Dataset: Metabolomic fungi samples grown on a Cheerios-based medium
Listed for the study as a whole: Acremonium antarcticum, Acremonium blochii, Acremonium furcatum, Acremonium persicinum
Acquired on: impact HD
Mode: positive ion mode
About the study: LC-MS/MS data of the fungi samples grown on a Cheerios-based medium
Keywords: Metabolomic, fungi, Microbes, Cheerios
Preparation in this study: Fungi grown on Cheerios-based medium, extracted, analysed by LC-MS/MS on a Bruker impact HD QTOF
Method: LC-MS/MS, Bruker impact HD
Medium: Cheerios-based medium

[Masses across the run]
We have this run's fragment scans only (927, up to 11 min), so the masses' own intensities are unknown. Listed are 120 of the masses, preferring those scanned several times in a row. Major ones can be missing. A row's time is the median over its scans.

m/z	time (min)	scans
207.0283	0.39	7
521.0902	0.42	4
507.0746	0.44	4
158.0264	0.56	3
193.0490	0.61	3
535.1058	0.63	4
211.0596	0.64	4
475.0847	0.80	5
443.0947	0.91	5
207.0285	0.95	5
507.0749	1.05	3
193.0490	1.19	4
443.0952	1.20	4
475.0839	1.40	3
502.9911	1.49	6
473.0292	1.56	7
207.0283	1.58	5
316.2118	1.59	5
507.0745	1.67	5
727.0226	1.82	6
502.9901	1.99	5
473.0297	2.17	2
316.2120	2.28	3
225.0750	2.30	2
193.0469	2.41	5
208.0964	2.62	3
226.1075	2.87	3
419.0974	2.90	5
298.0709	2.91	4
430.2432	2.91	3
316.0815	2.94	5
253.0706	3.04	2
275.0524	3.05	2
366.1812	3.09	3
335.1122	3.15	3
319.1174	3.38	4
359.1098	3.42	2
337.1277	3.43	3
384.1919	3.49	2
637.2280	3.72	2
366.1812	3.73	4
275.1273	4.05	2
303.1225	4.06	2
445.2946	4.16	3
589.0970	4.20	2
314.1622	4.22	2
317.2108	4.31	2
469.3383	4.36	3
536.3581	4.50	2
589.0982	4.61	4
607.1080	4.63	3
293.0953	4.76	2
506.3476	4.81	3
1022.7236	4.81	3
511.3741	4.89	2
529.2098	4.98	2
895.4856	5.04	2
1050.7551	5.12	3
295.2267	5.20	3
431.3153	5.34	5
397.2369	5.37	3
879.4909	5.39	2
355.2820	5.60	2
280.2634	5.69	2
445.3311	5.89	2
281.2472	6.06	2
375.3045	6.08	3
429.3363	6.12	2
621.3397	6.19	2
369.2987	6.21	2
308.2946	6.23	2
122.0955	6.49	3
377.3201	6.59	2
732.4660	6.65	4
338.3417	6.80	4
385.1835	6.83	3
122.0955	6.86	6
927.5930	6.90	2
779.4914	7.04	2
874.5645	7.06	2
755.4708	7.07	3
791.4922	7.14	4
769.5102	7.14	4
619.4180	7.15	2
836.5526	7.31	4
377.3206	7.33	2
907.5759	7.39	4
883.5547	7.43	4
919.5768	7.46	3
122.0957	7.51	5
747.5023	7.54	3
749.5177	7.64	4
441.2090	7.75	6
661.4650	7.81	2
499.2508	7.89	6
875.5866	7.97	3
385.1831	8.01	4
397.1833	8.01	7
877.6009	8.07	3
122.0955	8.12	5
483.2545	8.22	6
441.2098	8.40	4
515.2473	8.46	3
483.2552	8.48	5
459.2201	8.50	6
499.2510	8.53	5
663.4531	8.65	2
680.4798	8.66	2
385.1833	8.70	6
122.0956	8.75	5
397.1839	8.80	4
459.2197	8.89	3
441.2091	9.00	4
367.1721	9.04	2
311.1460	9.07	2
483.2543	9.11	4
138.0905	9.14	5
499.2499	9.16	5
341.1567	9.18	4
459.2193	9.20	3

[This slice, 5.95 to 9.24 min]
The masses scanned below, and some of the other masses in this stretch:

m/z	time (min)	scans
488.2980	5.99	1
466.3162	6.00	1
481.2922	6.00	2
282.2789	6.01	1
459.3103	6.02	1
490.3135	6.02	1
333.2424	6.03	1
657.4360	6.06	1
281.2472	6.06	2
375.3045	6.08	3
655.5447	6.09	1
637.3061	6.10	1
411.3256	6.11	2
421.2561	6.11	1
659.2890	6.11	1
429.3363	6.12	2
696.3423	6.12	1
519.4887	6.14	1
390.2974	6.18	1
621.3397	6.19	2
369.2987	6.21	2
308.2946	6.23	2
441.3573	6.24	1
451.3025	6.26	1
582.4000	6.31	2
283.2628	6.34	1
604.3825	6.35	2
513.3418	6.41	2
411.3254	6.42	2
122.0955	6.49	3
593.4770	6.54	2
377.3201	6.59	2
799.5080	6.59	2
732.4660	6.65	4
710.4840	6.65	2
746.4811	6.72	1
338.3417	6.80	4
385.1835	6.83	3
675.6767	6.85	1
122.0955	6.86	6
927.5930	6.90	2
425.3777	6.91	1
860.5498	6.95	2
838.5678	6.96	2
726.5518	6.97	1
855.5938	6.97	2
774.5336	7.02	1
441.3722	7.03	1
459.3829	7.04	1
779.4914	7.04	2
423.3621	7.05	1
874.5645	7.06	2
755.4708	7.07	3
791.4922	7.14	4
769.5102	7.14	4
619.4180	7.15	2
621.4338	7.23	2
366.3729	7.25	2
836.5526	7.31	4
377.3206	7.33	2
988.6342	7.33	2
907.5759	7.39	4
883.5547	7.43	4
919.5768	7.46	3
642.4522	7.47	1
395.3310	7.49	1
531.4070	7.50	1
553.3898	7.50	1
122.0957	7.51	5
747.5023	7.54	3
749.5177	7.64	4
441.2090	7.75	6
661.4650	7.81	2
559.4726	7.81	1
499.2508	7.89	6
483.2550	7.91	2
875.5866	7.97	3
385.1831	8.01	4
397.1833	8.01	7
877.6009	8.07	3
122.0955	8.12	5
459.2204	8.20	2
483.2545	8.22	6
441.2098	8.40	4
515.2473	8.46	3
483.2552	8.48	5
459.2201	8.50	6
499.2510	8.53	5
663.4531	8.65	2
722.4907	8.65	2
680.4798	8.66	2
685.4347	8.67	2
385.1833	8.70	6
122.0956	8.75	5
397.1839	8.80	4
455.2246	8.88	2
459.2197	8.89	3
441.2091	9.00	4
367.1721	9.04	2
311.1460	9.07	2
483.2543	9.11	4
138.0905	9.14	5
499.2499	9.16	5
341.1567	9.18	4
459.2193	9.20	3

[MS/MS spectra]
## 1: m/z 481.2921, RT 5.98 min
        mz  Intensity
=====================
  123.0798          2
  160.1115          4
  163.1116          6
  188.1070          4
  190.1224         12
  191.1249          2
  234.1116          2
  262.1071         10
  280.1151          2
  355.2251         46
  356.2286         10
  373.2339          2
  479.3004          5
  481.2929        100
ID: Best ion formula, uncertain: C28H42NaO5+.
Ranked candidates for C28H42O5 [M+Na]+: Chaxine B, CC(C)C(C)C=CC(C)C1CCC2C(=CC(=O)OC3(C)CCC(O)CC3=O)C(=O)CCC21C, p=0.17 | something else, p=0.83
Annotated peaks: 123.0798: C8H11O+ | 163.1116: C11H15O+ | 355.2251: C23H31O3+ | 481.2929: C28H42NaO5+ precursor

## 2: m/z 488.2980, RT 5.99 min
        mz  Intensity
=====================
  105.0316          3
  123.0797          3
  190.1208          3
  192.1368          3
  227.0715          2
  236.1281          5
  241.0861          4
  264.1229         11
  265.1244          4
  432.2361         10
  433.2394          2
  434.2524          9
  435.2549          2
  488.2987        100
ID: Best ion formula, uncertain: C26H43NNaO6+. This scan alone may not settle the call.
Annotated peaks: 105.0316: C5H6NaO+ | 123.0797: C8H11O+ | 192.1368: C12H18NO+ | 236.1281: C13H18NO3+ | 241.0861: C15H13O3+ | 264.1229: C14H18NO4+ | 432.2361: C22H35NNaO6+ loss of C4H8 | 488.2987: C26H43NNaO6+ precursor

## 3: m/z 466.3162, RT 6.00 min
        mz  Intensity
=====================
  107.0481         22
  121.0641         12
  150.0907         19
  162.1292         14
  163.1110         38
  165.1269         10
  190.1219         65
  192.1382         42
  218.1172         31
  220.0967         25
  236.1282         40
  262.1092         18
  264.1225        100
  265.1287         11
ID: Best ion formula, uncertain: C26H44NO6+. This scan alone may not settle the call.
Annotated peaks: 107.0481: C7H7O+ | 121.0641: C8H9O+ | 150.0907: C9H12NO+ | 163.1110: C11H15O+ | 165.1269: C11H17O+ | 190.1219: C12H16NO+ | 192.1382: C12H18NO+ | 218.1172: C13H16NO2+ | 220.0967: C12H14NO3+ | 236.1282: C13H18NO3+ | 264.1225: C14H18NO4+

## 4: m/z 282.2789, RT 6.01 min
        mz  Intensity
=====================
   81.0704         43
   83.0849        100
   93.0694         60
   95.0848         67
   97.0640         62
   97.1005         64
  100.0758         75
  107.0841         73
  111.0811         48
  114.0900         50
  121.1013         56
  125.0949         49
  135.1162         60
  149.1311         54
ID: Tentatively the lipid FA 18:1 amide (C18H35NO, [M+H]+).
Annotated peaks: 81.0704: C6H9+ | 83.0849: C6H11+ | 93.0694: C7H9+ | 95.0848: C7H11+ | 97.0640: C6H9O+ | 97.1005: C7H13+ | 100.0758: C5H10NO+ | 114.0900: C6H12NO+ | 121.1013: C9H13+ | 125.0949: C8H13O+ | 135.1162: C10H15+ | 149.1311: C11H17+

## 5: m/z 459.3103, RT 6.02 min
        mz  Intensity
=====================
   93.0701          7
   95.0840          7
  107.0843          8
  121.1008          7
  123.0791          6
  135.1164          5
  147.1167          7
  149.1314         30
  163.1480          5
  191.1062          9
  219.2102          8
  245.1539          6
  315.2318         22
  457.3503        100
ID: Best ion formula, uncertain: C28H43O5+. This scan alone may not settle the call. Some main peaks are unassigned, so the spectrum may be mixed.

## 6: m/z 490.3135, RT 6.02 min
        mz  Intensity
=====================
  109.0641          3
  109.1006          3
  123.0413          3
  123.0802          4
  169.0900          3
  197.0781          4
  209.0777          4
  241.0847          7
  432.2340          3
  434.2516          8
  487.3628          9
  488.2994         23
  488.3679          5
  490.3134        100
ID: Best ion formula, uncertain: C26H45NNaO6+.
Annotated peaks: 109.0641: C7H9O+ | 109.1006: C8H13+ | 123.0413: C5H8NaO2+ | 123.0802: C8H11O+ | 197.0781: C8H14NaO4+ | 209.0777: C9H14NaO4+ | 241.0847: C15H13O3+ | 432.2340: C22H35NNaO6+ loss of C4H10 | 434.2516: C22H37NNaO6+ loss of C4H8 | 490.3134: C26H45NNaO6+ precursor

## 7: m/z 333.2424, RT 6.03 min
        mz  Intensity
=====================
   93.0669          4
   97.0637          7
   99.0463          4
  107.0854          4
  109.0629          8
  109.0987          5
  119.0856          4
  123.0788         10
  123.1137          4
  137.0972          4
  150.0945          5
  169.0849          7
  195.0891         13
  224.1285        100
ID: Best ion formula, uncertain: C21H33O3+. Some main peaks are unassigned, so the spectrum may be mixed.

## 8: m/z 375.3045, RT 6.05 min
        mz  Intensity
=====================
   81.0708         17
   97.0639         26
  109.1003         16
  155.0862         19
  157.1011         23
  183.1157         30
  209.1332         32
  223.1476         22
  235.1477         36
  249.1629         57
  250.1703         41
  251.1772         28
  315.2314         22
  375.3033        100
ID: Best ion formula, uncertain: C28H39+.
Annotated peaks: 109.1003: C8H13+ | 157.1011: C12H13+ | 183.1157: C14H15+ | 223.1476: C17H19+ | 235.1477: C18H19+ | 249.1629: C19H21+ | 250.1703: C19H22+• | 375.3033: C28H39+ precursor

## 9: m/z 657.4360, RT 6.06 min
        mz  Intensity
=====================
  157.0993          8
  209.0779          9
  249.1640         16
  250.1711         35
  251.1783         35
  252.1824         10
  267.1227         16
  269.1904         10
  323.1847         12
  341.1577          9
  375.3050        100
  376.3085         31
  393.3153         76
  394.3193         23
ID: Best ion formula, uncertain: C39H61O8+.
Annotated peaks: 249.1640: C19H21+ | 250.1711: C19H22+• | 251.1783: C19H23+ | 267.1227: C14H19O5+ | 323.1847: C18H27O5+ | 341.1577: C17H25O7+ | 375.3050: C28H39+ | 393.3153: C28H41O+

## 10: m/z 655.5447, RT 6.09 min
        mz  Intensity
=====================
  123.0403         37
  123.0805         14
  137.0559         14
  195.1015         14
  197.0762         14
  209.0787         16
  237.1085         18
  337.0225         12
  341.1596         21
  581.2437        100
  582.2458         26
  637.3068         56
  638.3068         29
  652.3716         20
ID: By mass alone: 123.0805 C8H11O+.

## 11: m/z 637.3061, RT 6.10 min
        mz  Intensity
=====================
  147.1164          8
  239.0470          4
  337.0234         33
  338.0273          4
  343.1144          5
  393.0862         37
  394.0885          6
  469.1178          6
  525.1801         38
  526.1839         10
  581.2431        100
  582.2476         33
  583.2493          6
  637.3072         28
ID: Best ion formula, uncertain: C33H51O8P2+.
Ranked candidates for C33H50O8P2 [M+H]+: CC(C)(C)c1ccc(OP2(=O)OCC3(CO2)COP(=O)(Oc2ccc(C(C)(C)C)cc2C(C)(C)C)OC3)c(C(C)(C)C)c1, p=0.47 | something else, p=0.53
Annotated peaks: 147.1164: C11H15+ | 393.0862: C15H23O8P2+ | 469.1178: C21H27O8P2+ | 525.1801: C25H35O8P2+ | 581.2431: C29H43O8P2+ loss of C4H8 | 637.3072: C33H51O8P2+ precursor

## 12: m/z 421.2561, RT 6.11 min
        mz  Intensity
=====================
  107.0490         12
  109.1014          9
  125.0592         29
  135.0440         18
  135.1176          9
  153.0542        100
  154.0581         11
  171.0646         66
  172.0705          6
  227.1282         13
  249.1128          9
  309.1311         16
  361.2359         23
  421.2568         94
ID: Best ion formula, uncertain: C22H38NaO6+.
Annotated peaks: 107.0490: C7H7O+ | 109.1014: C8H13+ | 125.0592: C7H9O2+ | 135.0440: C8H7O2+ | 153.0542: C8H9O3+ | 171.0646: C8H11O4+ | 309.1311: C14H22NaO6+ | 361.2359: C22H33O4+ | 421.2568: C22H38NaO6+ precursor

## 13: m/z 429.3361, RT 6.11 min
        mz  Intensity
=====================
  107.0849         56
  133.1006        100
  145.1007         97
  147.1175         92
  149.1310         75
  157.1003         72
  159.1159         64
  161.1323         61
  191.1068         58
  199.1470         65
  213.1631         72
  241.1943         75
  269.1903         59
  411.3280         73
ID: Likely formula C28H44O3 ([M+H]+, ion C28H45O3+). Class: Steroids and steroid derivatives.
Annotated peaks: 107.0849: C8H11+ | 133.1006: C10H13+ | 145.1007: C11H13+ | 149.1310: C11H17+ | 157.1003: C12H13+ | 159.1159: C12H15+ | 161.1323: C12H17+ | 191.1068: C12H15O2+ | 199.1470: C15H19+ | 213.1631: C16H21+ | 241.1943: C18H25+ | 269.1903: C19H25O+

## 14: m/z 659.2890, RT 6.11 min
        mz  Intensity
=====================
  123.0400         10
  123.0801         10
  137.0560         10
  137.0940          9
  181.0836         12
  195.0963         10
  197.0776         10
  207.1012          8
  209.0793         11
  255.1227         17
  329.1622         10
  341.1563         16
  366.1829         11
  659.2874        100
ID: By mass alone: 123.0801 C8H11O+.

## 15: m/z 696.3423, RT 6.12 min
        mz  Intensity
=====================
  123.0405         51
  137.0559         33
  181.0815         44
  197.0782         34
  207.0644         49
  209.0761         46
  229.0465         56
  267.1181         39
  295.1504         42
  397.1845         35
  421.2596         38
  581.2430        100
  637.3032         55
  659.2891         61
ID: No annotation.

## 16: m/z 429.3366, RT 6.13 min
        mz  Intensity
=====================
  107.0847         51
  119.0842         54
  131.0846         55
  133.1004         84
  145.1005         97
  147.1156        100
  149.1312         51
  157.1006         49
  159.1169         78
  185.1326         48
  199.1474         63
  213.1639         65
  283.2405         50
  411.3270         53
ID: Ion formula C28H45O3+; adduct and structure open. Class: Steroids and steroid derivatives.
Annotated peaks: 107.0847: C8H11+ | 119.0842: C9H11+ | 131.0846: C10H11+ | 133.1004: C10H13+ | 145.1005: C11H13+ | 147.1156: C11H15+ | 149.1312: C11H17+ | 157.1006: C12H13+ | 159.1169: C12H15+ | 185.1326: C14H17+ | 199.1474: C15H19+ | 213.1639: C16H21+ | 283.2405: C21H31+

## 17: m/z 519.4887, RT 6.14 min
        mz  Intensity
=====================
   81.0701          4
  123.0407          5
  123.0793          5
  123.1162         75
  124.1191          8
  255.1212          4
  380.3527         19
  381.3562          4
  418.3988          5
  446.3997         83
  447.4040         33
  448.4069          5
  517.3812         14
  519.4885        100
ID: Likely formula C33H62N2O2 ([M+H]+, ion C33H63N2O2+). This scan alone may not settle the call.
Ranked candidates for C33H62N2O2 [M+H]+: CCCCCCCCCCCCCCCCCCCCC1CC(=O)N(C2CC(C)(C)NC(C)(C)C2)C1=O (in silico), p=0.13 | something else, p=0.87
Annotated peaks: 81.0701: C6H9+ | 123.0793: C8H11O+ | 123.1162: C9H15+ | 380.3527: C24H46NO2+ | 446.3997: C29H52NO2+ loss of C4H11N | 519.4885: C33H63N2O2+ precursor

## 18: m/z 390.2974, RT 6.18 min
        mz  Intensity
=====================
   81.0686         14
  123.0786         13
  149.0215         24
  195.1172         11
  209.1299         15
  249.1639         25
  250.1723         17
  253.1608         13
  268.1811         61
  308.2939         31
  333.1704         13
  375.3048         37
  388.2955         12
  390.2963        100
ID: Ion formula C22H41NNaO3+; adduct and structure open. This ion alone may not settle the call.

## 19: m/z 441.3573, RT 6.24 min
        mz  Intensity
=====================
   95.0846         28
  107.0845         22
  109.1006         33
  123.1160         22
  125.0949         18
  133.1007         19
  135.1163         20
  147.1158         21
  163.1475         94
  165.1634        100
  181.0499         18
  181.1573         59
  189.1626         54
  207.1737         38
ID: Formula candidates: C26H49O5+ 0.86. If right, neutral C26H48O5, [M+H]+. If C26H49O5+: fragments: 207.1737 C14H23O+, 189.1626 C14H21+, 181.1573 C12H21O+, 165.1634 C12H21+, 163.1475 C12H19+, 147.1158 C11H15+, 135.1163 C10H15+, 133.1007 C10H13+, 125.0949 C8H13O+, 123.1160 C9H15+, 109.1006 C8H13+, 107.0845 C8H11+, 95.0846 C7H11+.

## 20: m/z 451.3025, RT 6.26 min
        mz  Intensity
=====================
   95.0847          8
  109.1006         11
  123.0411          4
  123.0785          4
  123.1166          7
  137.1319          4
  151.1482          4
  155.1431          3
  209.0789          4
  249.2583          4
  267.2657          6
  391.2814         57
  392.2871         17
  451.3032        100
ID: Best ion formula, uncertain: C24H44NaO6+.
Ranked candidates for C24H44O6 [M+Na]+: Stearolac, CCCCCCCCCCCCCCCCCC(=O)OC(C)C(=O)OC(C)C(=O)O, p=0.40 | something else, p=0.60
Annotated peaks: 95.0847: C7H11+ | 109.1006: C8H13+ | 123.0411: C5H8NaO2+ | 123.0785: C6H12NaO+ | 123.1166: C9H15+ | 137.1319: C10H17+ | 151.1482: C11H19+ | 155.1431: C10H19O+ | 391.2814: C22H40NaO4+ loss of C2H4O2

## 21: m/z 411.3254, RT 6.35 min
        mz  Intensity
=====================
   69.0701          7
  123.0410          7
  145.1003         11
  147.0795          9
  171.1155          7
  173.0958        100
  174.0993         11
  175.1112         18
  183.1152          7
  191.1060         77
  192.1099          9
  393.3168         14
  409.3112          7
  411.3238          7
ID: Ion formula C28H43O2+; adduct and structure open. Class: Steroids and steroid derivatives.
Annotated peaks: 69.0701: C5H9+ | 145.1003: C11H13+ | 147.0795: C10H11O+ | 171.1155: C13H15+ | 173.0958: C12H13O+ | 175.1112: C12H15O+ | 183.1152: C14H15+ | 191.1060: C12H15O2+ | 411.3238: C28H43O2+ precursor

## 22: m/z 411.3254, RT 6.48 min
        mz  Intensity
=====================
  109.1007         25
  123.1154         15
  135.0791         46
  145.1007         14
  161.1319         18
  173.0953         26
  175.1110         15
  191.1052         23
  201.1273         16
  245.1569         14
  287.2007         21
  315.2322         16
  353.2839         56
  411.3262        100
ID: Ion formula C28H43O2+; adduct and structure open.
Annotated peaks: 109.1007: C8H13+ | 123.1154: C9H15+ | 135.0791: C9H11O+ | 145.1007: C11H13+ | 161.1319: C12H17+ | 173.0953: C12H13O+ | 175.1110: C12H15O+ | 191.1052: C12H15O2+ | 201.1273: C14H17O+ | 287.2007: C19H27O2+ | 315.2322: C21H31O2+ loss of C7H12 | 353.2839: C25H37O+ loss of C3H6O | 411.3262: C28H43O2+ precursor

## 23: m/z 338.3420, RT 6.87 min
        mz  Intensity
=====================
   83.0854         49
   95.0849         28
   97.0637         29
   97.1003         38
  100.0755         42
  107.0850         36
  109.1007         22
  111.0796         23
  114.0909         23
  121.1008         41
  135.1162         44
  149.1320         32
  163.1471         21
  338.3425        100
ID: Ion formula C22H44NO+; adduct and structure open. Class: Fatty Acyls.
Annotated peaks: 83.0854: C6H11+ | 95.0849: C7H11+ | 97.0637: C6H9O+ | 97.1003: C7H13+ | 100.0755: C5H10NO+ | 107.0850: C8H11+ | 109.1007: C8H13+ | 111.0796: C7H11O+ | 114.0909: C6H12NO+ | 121.1008: C9H13+ | 135.1162: C10H15+ | 149.1320: C11H17+ | 163.1471: C12H19+ | 338.3425: C22H44NO+ precursor

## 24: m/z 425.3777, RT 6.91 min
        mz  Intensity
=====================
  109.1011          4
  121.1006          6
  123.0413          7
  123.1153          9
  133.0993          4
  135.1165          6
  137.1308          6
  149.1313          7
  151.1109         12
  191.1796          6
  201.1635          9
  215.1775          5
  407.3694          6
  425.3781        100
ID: Ion formula C30H49O+; adduct and structure open.

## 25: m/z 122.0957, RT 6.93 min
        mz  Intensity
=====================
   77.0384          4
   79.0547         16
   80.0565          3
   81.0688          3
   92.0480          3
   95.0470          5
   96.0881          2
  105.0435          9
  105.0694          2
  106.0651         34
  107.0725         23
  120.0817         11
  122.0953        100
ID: Ion formula C8H12N+; adduct and structure open.
Annotated peaks: 77.0384: C6H5+ loss of C2H7N | 79.0547: C6H7+ loss of C2H5N | 81.0688: C6H9+ loss of C2H3N | 105.0694: C8H9+ loss of NH3 | 106.0651: C7H8N+ loss of CH4 | 107.0725: C7H9N+• | 122.0953: C8H12N+ precursor

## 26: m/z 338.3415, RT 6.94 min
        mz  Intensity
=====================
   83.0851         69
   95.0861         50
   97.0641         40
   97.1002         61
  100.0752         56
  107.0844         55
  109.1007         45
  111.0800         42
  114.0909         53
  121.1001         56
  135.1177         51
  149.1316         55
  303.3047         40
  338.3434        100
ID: [M+H]+ of C22H43NO. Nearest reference: FA 22:1 amide; the fit is partial. (fatty acid amide).
Annotated peaks: 83.0851: C6H11+ | 95.0861: C7H11+ | 97.0641: C6H9O+ | 97.1002: C7H13+ | 100.0752: C5H10NO+ | 107.0844: C8H11+ | 109.1007: C8H13+ | 111.0800: C7H11O+ | 114.0909: C6H12NO+ | 121.1001: C9H13+ | 149.1316: C11H17+ | 303.3047: C22H39+ loss of H2O + NH3 | 338.3434: C22H44NO+ precursor

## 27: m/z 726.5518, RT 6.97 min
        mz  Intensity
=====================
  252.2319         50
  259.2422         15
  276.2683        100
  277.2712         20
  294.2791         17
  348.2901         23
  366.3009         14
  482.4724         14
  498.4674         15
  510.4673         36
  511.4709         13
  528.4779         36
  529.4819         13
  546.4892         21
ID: [M+H]+ of HexCer 35:3;O3, C41H75NO9.
Annotated peaks: 252.2319: C16H30NO+ | 259.2422: C19H31+ | 276.2683: C19H34N+ | 294.2791: C19H36NO+ | 348.2901: C22H38NO2+ | 482.4724: C34H60N+ | 498.4674: C34H60NO+ | 528.4779: C35H62NO2+

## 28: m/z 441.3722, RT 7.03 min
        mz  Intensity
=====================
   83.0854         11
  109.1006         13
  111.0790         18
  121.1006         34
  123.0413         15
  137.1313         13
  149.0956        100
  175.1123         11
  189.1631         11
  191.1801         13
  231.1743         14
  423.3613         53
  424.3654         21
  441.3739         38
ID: Ion formula C30H49O2+; adduct and structure open.
Annotated peaks: 83.0854: C6H11+ | 109.1006: C8H13+ | 121.1006: C9H13+ | 137.1313: C10H17+ | 149.0956: C10H13O+ | 189.1631: C14H21+ | 231.1743: C16H23O+ | 423.3613: C30H47O+ loss of H2O | 441.3739: C30H49O2+ precursor

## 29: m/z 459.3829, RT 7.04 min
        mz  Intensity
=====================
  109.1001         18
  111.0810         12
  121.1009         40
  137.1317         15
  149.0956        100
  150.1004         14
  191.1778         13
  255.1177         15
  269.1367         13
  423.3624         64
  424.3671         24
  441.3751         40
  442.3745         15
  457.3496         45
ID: Likely formula C30H50O3 ([M+H]+, ion C30H51O3+).
Annotated peaks: 109.1001: C8H13+ | 111.0810: C7H11O+ | 121.1009: C9H13+ | 137.1317: C10H17+ | 149.0956: C10H13O+ | 191.1778: C14H23+ | 423.3624: C30H47O+ loss of 2 H2O

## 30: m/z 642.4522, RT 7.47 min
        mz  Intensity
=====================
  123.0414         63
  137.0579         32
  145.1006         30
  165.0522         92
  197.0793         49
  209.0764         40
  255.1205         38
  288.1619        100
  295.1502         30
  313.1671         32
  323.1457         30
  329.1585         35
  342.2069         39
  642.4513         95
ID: By mass alone: 145.1006 C11H13+.

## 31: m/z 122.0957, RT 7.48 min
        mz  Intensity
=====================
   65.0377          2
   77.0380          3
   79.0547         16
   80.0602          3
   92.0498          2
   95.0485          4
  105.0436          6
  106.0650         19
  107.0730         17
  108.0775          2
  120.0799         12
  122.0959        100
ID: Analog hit: 3,5-Dimethylpyridine | Cc1cncc(C)c1 | [M+H]+ | delta +14.0157 | +CH2. (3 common, 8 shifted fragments) So [M+H]+ of C8H11N. Probably one more CH2 (methylated form or homolog); the site is not known. The link is tentative.
Annotated peaks: 65.0377: C5H5+ loss of C3H7N | 77.0380: C6H5+ loss of C2H7N | 79.0547: C6H7+ loss of C2H5N | 92.0498: C6H6N+ loss of C2H6 | 106.0650: C7H8N+ loss of CH4 | 107.0730: C7H9N+• | 122.0959: C8H12N+ precursor

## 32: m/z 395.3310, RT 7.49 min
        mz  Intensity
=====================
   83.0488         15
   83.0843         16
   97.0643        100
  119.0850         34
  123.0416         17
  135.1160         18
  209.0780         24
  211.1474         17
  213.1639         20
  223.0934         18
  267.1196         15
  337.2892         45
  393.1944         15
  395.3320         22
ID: Best ion formula, uncertain: C28H43O+. Class: Steroids and steroid derivatives.
Ranked candidates for C28H42O [M+H]+: CC(C)C(C)C=CC(C)C1CCC2C3C=CC4=CC(=O)CCC4(C)C3CCC12C, p=0.35 | C=CC(C)CCCC(C)C1CCC2C3=CCC4=CC(=O)CCC4(C)C3CCC21C, p=0.05 | something else, p=0.60
Annotated peaks: 83.0488: C5H7O+ | 83.0843: C6H11+ | 97.0643: C6H9O+ | 119.0850: C9H11+ | 135.1160: C10H15+ | 211.1474: C16H19+ | 213.1639: C16H21+ | 337.2892: C25H37+ loss of C3H6O | 395.3320: C28H43O+ precursor

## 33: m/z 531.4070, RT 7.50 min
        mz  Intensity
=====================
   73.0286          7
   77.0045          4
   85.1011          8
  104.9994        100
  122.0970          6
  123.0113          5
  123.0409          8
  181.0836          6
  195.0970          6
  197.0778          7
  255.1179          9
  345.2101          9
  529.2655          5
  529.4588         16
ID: Likely formula C30H58O5S ([M+H]+, ion C30H59O5S+). Class: Carboxylic acids and derivatives.
Ranked candidates for C30H58O5S [M+H]+: Didodecyl 3,3'-sulphinylbispropionate, CCCCCCCCCCCCOC(=O)CC[S+]([O-])CCC(=O)OCCCCCCCCCCCC, p=0.22 | CCCCCCCCCCCCOC(=O)CCSCC(O)C(=O)OCCCCCCCCCCCC, p=0.07 | CCCCCCCCCCCCOC(=O)CCSCCC(=O)OCCCCCCCCCCCCO (in silico), p=0.04 | something else, p=0.67
Annotated peaks: 73.0286: C3H5O2+ | 77.0045: C2H5OS+ | 85.1011: C6H13+ | 104.9994: C3H5O2S+ | 123.0113: C3H7O3S+

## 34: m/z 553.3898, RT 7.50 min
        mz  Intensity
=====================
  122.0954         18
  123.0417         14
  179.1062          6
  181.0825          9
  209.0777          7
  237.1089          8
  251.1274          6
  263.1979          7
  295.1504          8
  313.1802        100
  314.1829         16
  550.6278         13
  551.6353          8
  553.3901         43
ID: Appears at about the same time as scan 33, and the two masses fit one molecule, C30H58O5S, as [M+H]+ there and [M+Na]+ here. The ion is then C30H58NaO5S+.
Annotated peaks: 123.0417: C5H8NaO2+ | 179.1062: C11H15O2+ | 181.0825: C8H14NaO3+ | 209.0777: C9H14NaO4+ | 237.1089: C11H18NaO4+ | 263.1979: C15H28NaO2+ | 313.1802: C15H30NaO3S+ | 553.3901: C30H58NaO5S+ precursor

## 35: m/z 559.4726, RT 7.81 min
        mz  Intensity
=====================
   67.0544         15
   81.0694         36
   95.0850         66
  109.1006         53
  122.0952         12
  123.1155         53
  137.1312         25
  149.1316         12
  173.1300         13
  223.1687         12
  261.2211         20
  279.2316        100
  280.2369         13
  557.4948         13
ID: Ion formula C36H63O4+; adduct and structure open. Class: Fatty Acyls.
Annotated peaks: 67.0544: C5H7+ | 81.0694: C6H9+ | 95.0850: C7H11+ | 109.1006: C8H13+ | 123.1155: C9H15+ | 137.1312: C10H17+ | 149.1316: C11H17+ | 223.1687: C14H23O2+ | 261.2211: C18H29O+ | 279.2316: C18H31O2+

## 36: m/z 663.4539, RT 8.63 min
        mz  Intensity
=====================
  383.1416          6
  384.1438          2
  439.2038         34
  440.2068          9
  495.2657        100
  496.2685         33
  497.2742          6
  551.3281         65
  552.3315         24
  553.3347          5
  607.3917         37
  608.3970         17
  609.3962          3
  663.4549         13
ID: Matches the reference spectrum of Tris(2,4-di-tert-butylphenyl)phosphate. Formula C42H63O4P, ion [M+H]+, structure CC(C)(C)c1ccc(OP(=O)(Oc2ccc(C(C)(C)C)cc2C(C)(C)C)Oc2ccc(C(C)(C)C)cc2C(C)(C)C)c(C(C)(C)C)c1. Class: Organic acids and derivatives / Organic phosphoric acids and derivatives.
Annotated peaks: 439.2038: C26H32O4P+ | 495.2657: C30H40O4P+ | 551.3281: C34H48O4P+ | 607.3917: C38H56O4P+ loss of C4H8 | 663.4549: C42H64O4P+ precursor

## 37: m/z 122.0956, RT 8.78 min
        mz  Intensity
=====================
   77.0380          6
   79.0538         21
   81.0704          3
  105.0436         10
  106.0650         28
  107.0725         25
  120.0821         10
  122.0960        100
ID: Ion formula C8H12N+; adduct and structure open.
Annotated peaks: 77.0380: C6H5+ loss of C2H7N | 79.0538: C6H7+ loss of C2H5N | 81.0704: C6H9+ loss of C2H3N | 106.0650: C7H8N+ loss of CH4 | 107.0725: C7H9N+• | 122.0960: C8H12N+ precursor

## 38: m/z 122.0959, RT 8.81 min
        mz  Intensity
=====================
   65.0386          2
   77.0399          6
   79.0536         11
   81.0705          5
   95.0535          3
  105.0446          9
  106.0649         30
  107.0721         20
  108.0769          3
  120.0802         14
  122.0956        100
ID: Ion formula C8H12N+; adduct and structure open.
Annotated peaks: 65.0386: C5H5+ loss of C3H7N | 79.0536: C6H7+ loss of C2H5N | 81.0705: C6H9+ loss of C2H3N | 106.0649: C7H8N+ loss of CH4 | 107.0721: C7H9N+• | 122.0956: C8H12N+ precursor

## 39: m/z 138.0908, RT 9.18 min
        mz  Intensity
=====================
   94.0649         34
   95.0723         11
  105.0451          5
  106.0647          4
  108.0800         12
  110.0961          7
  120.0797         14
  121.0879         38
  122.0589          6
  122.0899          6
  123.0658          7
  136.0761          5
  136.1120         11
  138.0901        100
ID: Likely formula C8H11NO ([M+H]+, ion C8H12NO+).
Annotated peaks: 94.0649: C6H8N+ loss of C2H4O | 106.0647: C7H8N+ loss of CH4O | 108.0800: C7H10N+ loss of CH2O | 110.0961: C7H12N+ loss of CO | 120.0797: C8H10N+ loss of H2O | 121.0879: C8H11N+• | 122.0589: C7H8NO+ loss of CH4 | 138.0901: C8H12NO+ precursor

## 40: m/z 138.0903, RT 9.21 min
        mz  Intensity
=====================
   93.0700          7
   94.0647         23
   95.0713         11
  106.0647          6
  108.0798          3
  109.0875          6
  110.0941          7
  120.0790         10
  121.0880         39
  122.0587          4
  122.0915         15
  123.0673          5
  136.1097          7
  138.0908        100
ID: Likely formula C8H11NO ([M+H]+, ion C8H12NO+).
Annotated peaks: 93.0700: C7H9+ loss of CH3NO | 94.0647: C6H8N+ loss of C2H4O | 106.0647: C7H8N+ loss of CH4O | 108.0798: C7H10N+ loss of CH2O | 121.0880: C8H11N+• | 122.0587: C7H8NO+ loss of CH4 | 123.0673: C7H9NO+• | 138.0908: C8H12NO+ precursor

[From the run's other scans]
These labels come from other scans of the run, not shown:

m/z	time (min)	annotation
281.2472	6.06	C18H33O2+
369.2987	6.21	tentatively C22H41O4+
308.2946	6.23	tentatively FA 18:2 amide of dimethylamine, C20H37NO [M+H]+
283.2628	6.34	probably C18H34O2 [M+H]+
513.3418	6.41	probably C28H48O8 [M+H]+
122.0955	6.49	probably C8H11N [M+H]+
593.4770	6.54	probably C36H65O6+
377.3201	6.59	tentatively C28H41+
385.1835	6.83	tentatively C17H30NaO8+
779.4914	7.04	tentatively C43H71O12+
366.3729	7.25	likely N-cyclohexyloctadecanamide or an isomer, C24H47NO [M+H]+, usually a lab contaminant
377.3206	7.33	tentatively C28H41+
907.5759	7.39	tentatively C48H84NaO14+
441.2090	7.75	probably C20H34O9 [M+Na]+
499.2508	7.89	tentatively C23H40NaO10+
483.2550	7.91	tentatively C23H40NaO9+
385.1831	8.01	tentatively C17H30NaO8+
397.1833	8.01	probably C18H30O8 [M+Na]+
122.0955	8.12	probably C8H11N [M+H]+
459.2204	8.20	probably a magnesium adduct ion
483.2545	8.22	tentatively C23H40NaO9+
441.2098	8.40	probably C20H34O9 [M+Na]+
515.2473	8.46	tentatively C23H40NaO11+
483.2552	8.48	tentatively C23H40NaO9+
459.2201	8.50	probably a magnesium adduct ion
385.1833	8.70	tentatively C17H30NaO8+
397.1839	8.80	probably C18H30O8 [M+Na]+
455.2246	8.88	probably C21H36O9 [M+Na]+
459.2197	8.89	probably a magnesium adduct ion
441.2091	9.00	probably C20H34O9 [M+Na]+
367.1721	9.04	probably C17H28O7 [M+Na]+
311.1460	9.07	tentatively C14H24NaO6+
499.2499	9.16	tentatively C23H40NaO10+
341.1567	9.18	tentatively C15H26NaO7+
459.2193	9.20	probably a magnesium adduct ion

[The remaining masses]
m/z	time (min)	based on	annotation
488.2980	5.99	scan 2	tentatively C26H43NNaO6+
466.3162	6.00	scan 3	tentatively C26H44NO6+
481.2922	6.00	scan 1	tentatively C28H42NaO5+
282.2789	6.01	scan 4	tentatively FA 18:1 amide, C18H35NO [M+H]+, usually a lab contaminant
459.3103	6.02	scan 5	tentatively C28H43O5+ (the spectrum may be mixed)
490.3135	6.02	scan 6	tentatively C26H45NNaO6+
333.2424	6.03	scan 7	tentatively C21H33O3+ (the spectrum may be mixed)
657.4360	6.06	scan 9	tentatively C39H61O8+
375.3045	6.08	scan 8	tentatively C28H39+
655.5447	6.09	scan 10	unlabelled
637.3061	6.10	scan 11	tentatively C33H51O8P2+
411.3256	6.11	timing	probably [M+H-H2O]+ of the molecule that gives 429.3363 (C28H44O3)
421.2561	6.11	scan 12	tentatively C22H38NaO6+
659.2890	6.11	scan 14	unlabelled
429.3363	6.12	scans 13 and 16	probably C28H44O3 [M+H]+
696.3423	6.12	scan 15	unlabelled
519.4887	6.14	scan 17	probably C33H62N2O2 [M+H]+
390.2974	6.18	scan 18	probably C22H41NNaO3+
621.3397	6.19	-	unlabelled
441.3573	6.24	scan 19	unlabelled
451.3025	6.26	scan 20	tentatively C24H44NaO6+
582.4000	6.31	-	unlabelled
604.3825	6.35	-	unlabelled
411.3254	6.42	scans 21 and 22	C28H43O2+
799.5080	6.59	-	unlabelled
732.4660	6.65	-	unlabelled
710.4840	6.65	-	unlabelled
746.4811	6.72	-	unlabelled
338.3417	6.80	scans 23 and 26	tentatively FA 22:1 amide or an isomer, C22H43NO [M+H]+, usually a lab contaminant
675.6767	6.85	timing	probably [2M+H]+ of the molecule that gives 338.3417 (tentatively FA 22:1 amide or an isomer), usually a lab contaminant
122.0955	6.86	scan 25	C8H12N+
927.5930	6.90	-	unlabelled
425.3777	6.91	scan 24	probably C30H49O+
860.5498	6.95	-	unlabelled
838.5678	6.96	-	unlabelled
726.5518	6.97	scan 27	HexCer 35:3;O3, C41H75NO9 [M+H]+
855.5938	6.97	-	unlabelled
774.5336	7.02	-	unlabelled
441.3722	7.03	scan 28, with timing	probably [M+H-H2O]+ of the molecule that gives 459.3829 (C30H50O3)
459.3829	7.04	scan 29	probably C30H50O3 [M+H]+
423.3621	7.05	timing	probably [M+H-2H2O]+ of the molecule that gives 459.3829 (C30H50O3)
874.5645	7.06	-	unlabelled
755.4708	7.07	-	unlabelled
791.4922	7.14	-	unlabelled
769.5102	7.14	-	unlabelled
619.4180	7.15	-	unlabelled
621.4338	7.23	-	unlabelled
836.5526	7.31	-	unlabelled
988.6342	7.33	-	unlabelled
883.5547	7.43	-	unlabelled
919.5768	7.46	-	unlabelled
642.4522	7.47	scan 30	unlabelled
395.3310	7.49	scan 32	tentatively C28H43O+
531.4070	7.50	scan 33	probably C30H58O5S [M+H]+
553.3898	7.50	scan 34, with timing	probably [M+Na]+ of the molecule that gives 531.4070 (C30H58O5S)
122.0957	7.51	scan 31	probably C8H11N [M+H]+
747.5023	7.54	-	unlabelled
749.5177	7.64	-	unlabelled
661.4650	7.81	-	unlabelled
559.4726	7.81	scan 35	C36H63O4+
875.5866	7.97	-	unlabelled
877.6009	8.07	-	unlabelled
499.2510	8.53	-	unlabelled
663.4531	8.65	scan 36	putatively Tris(2,4-di-tert-butylphenyl)phosphate, C42H63O4P [M+H]+, usually a lab contaminant
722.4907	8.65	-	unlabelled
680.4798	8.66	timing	probably [M+NH4]+ of the molecule that gives 663.4531 (putatively Tris(2,4-di-tert-butylphenyl)phosphate), usually a lab contaminant
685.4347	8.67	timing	probably [M+Na]+ of the molecule that gives 663.4531 (putatively Tris(2,4-di-tert-butylphenyl)phosphate), usually a lab contaminant
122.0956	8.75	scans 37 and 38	C8H12N+
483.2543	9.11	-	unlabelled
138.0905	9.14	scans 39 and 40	probably C8H11NO [M+H]+

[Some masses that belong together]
- At 6.12 min, 2 masses probably come from one molecule, C28H44O3: 429.3363 [M+H]+ and 411.3256 [M+H-H2O]+.
- At 6.80 min, 2 masses probably come from one molecule, tentatively FA 22:1 amide or an isomer (C22H43NO), usually a lab contaminant: 338.3417 [M+H]+ and 675.6767 [2M+H]+.
- At 7.04 min, 3 masses probably come from one molecule, C30H50O3: 459.3829 [M+H]+, 441.3722 [M+H-H2O]+ and 423.3621 [M+H-2H2O]+.
- At 7.50 min, 2 masses probably come from one molecule, C30H58O5S: 531.4070 [M+H]+ and 553.3898 [M+Na]+.
- At 8.65 min, 3 masses probably come from one molecule, putatively Tris(2,4-di-tert-butylphenyl)phosphate (C42H63O4P), usually a lab contaminant: 663.4531 [M+H]+, 685.4347 [M+Na]+ and 680.4798 [M+NH4]+.